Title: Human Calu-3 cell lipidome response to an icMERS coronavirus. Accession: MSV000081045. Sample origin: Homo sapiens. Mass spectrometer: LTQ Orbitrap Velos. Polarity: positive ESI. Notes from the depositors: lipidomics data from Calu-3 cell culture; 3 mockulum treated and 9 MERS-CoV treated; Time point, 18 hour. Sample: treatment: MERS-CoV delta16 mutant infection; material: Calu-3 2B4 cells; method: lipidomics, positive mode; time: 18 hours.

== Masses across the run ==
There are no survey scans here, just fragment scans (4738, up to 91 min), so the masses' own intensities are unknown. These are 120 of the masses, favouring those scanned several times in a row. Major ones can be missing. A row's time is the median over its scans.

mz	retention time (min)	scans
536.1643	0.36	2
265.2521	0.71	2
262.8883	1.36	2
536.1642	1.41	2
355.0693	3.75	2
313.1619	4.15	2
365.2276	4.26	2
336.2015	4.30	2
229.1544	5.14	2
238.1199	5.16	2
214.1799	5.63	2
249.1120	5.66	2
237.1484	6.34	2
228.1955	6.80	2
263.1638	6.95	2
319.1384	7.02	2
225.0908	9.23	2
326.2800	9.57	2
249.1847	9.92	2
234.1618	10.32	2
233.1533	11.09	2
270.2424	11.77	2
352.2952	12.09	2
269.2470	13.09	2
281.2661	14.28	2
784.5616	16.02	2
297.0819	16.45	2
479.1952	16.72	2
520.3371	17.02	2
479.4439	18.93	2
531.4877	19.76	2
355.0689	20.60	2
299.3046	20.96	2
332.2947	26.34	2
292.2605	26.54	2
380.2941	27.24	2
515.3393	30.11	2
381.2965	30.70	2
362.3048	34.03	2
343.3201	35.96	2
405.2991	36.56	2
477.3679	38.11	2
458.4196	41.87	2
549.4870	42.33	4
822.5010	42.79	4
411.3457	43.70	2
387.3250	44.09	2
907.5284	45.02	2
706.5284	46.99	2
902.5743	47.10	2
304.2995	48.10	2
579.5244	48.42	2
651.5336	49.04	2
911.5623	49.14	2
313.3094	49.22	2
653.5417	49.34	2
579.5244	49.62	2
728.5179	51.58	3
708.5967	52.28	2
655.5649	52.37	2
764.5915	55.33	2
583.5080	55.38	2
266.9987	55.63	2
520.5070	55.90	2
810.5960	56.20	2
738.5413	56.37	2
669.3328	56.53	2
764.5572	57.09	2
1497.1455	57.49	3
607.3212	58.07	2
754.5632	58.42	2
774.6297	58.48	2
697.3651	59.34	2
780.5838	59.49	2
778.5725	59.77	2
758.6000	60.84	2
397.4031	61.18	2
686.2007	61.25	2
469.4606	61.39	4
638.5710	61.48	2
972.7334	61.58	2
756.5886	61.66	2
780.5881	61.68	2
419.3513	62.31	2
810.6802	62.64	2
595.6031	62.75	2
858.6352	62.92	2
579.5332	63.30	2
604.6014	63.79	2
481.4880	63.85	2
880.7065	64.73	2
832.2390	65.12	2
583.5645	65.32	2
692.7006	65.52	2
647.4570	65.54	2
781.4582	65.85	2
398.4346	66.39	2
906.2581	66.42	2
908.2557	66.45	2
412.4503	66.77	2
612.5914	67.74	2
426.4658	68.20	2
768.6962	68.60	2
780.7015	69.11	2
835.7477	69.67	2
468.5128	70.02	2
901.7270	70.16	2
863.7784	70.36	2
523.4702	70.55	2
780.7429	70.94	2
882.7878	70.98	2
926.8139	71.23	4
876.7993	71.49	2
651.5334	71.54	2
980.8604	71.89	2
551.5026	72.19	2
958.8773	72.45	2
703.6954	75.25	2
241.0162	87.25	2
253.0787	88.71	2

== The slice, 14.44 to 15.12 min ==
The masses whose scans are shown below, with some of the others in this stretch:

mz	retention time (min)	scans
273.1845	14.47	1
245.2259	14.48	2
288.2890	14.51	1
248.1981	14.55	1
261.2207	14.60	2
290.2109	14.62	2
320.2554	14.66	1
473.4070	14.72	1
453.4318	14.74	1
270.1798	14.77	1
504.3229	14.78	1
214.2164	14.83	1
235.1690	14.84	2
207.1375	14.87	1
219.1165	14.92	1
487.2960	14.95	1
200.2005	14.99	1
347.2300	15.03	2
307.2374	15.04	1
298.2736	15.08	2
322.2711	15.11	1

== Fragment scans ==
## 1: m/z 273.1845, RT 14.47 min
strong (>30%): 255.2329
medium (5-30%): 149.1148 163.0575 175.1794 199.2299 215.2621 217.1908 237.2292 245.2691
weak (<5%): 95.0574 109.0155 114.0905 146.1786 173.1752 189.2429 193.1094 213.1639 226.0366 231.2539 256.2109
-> Best ion formula, uncertain: C18H25O2+. This scan alone may not settle the call. Much of the strong signal is not assigned to this ion.

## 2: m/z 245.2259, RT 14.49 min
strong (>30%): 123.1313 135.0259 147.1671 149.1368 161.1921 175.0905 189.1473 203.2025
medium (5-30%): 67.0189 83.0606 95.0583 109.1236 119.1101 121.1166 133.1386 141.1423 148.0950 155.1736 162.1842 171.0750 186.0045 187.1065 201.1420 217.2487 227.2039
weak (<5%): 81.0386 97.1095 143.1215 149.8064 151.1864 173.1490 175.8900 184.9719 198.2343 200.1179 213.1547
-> The ion is C18H29+. This scan alone may not settle the call. Much of the strong signal is not assigned to this ion.

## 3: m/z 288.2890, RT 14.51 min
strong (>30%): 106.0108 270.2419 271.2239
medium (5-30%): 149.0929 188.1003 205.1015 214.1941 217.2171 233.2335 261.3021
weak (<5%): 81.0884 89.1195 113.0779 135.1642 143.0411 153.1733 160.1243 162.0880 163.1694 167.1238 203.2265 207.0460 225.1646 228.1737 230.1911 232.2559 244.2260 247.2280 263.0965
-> Best ion formula, uncertain: C17H38NO2+. Much of the strong signal is not assigned to this ion.

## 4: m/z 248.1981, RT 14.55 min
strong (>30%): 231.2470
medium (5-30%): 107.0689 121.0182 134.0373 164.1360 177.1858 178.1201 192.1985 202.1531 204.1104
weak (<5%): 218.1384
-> The ion is C14H27NNaO+. Another ion of the same compound would help confirm this. Much of the strong signal is not assigned to this ion.

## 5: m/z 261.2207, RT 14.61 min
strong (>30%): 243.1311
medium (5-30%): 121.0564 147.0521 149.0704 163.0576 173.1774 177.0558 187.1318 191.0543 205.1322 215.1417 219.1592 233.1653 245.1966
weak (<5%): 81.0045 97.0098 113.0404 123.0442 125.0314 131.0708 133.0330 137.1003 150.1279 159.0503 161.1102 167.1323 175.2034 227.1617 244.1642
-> The ion is C18H29O+. This scan alone may not settle the call. Much of the strong signal is not assigned to this ion.

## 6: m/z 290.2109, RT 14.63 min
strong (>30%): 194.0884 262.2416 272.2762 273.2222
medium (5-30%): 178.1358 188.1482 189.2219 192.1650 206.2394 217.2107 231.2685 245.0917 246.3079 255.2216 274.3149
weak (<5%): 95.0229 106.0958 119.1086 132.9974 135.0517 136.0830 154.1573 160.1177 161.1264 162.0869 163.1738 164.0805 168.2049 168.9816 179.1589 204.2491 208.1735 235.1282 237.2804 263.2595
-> Best ion formula, uncertain: C18H28NO2+. Much of the strong signal is not assigned to this ion.

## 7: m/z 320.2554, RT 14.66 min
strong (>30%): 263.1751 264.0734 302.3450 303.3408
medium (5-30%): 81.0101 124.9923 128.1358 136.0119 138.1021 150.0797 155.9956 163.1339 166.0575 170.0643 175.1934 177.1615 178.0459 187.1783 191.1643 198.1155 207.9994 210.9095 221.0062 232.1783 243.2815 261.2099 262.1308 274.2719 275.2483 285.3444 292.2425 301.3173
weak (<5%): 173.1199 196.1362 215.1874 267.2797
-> The ion is C18H35NNaO2+. Another ion of the same compound would help confirm this.

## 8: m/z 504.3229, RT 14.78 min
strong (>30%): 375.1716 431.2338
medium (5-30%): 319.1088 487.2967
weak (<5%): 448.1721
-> Best ion formula, uncertain: C29H47NO4P+. Confidence 0.59.
Fragment ions: 487.2967 = C29H44O4P+ loss of NH3; 431.2338 = C25H36O4P+ loss of C4H11N; 375.1716 = C21H28O4P+; 319.1088 = C17H20O4P+
Candidates for C29H43O4P [M+NH4]+, with the chance of each: CC(C)(C)c1cc2c(c(C(C)(C)C)c1)OP(=O)(O)Oc1c(cc(C(C)(C)C)cc1C(C)(C)C)C2: 0.47; not listed: 0.53

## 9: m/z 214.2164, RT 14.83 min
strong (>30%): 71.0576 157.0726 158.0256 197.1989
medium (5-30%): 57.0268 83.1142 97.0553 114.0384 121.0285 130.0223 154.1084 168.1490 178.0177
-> Best ion formula, uncertain: C13H28NO+. This scan alone may not settle the call. Much of the strong signal is not assigned to this ion.

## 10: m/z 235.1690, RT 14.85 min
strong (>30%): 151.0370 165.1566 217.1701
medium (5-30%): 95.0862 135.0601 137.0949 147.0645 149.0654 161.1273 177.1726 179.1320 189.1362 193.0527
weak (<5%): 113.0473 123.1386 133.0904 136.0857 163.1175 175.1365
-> The ion is C15H23O2+. This scan alone may not settle the call. Much of the strong signal is not assigned to this ion.

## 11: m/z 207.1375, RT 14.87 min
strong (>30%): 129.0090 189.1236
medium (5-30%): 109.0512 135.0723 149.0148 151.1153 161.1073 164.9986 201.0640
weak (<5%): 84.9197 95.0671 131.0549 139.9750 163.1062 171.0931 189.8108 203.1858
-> The ion is C13H19O2+. This scan alone may not settle the call. Much of the strong signal is not assigned to this ion.

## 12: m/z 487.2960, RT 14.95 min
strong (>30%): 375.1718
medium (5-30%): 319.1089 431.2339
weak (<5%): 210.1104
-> Tentatively CC(C)(C)c1cc2c(c(C(C)(C)C)c1)OP(=O)(O)Oc1c(cc(C(C)(C)C)cc1C(C)(C)C)C2 (C29H43O4P, [M+H]+). Confidence 0.53.
Fragment ions: 431.2339 = C25H36O4P+ loss of C4H8; 375.1718 = C21H28O4P+; 319.1089 = C17H20O4P+
Candidates for C29H43O4P [M+H]+, with the chance of each: CC(C)(C)c1cc2c(c(C(C)(C)C)c1)OP(=O)(O)Oc1c(cc(C(C)(C)C)cc1C(C)(C)C)C2: 0.53; CC(C)(C)c1ccc2c(C(C)(C)C)c1Cc1c(C(C)(C)C)ccc(c1C(C)(C)C)OP(=O)(O)O2: 0.04; COP1(=O)Oc2c(cc(C(C)(C)C)cc2C(C)(C)C)-c2cc(C(C)(C)C)cc(C(C)(C)C)c2O1: 0.04; CC(C)(C)c1cc2c(c(C(C)(C)C)c1)Cc1c(cc(C(C)(C)C)cc1C(C)(C)C)OP(=O)(O)O2: 0.04; not listed: 0.35

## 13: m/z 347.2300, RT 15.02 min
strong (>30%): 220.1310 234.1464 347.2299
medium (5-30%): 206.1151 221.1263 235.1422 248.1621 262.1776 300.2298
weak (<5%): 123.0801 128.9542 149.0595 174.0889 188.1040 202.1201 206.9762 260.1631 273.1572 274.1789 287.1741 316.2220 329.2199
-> Best ion formula, uncertain: C18H32N2NaO3+. Confidence 0.56.
Fragment ions: 347.2299 = precursor; 329.2199 = C18H30N2NaO2+ loss of H2O; 273.1572 = C14H22N2NaO2+ loss of C4H10O; 262.1776 = C14H25NNaO2+ loss of C4H7NO; 248.1621 = C13H23NNaO2+ loss of C5H9NO; 235.1422 = C11H20N2NaO2+; 234.1464 = C12H21NNaO2+; 221.1263 = C10H18N2NaO2+; 220.1310 = C11H19NNaO2+; 206.1151 = C10H17NNaO2+; 202.1201 = C11H17NNaO+; 188.1040 = C10H15NNaO+; 174.0889 = C9H13NNaO+

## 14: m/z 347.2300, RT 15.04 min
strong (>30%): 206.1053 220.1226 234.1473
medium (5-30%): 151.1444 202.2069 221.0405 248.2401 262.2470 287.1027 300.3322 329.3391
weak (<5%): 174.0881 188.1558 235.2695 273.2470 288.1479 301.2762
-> Best ion formula, uncertain: C18H32N2NaO3+. Another ion of the same compound would help confirm this.

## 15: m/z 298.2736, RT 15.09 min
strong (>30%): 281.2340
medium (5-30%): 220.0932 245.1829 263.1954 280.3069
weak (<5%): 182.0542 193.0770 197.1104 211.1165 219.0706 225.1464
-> The ion is C18H36NO2+.

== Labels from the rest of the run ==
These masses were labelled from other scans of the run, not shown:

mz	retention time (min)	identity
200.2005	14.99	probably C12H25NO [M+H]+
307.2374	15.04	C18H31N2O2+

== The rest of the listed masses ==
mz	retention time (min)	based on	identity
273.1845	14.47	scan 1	tentatively C18H25O2+ (the spectrum may be mixed)
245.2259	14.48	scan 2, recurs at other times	probably C18H29+ (the spectrum may be mixed) (perhaps background, or a peak's tail)
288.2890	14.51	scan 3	tentatively C17H38NO2+ (the spectrum may be mixed)
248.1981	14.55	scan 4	probably C14H27NNaO+ (the spectrum may be mixed)
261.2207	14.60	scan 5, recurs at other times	probably C18H29O+ (the spectrum may be mixed) (perhaps background, or a peak's tail)
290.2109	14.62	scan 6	tentatively C18H28NO2+ (the spectrum may be mixed)
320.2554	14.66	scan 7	probably C18H35NNaO2+
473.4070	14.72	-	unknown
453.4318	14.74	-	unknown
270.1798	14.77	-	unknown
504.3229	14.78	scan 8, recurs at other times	tentatively C29H47NO4P+ (perhaps background, or a peak's tail)
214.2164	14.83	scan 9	tentatively C13H28NO+ (the spectrum may be mixed)
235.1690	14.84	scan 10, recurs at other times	probably C15H23O2+ (the spectrum may be mixed) (perhaps background, or a peak's tail)
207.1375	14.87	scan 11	probably C13H19O2+ (the spectrum may be mixed)
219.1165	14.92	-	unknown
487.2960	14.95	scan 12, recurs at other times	tentatively CC(C)(C)c1cc2c(c(C(C)(C)C)c1)OP(=O)(O)Oc1c(cc(C(C)(C)C)cc1C(C)(C)C)C2, C29H43O4P [M+H]+, usually a lab contaminant (perhaps background, or a peak's tail)
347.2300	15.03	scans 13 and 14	tentatively C18H32N2NaO3+
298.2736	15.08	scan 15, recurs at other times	probably C18H36NO2+ (perhaps background, or a peak's tail)
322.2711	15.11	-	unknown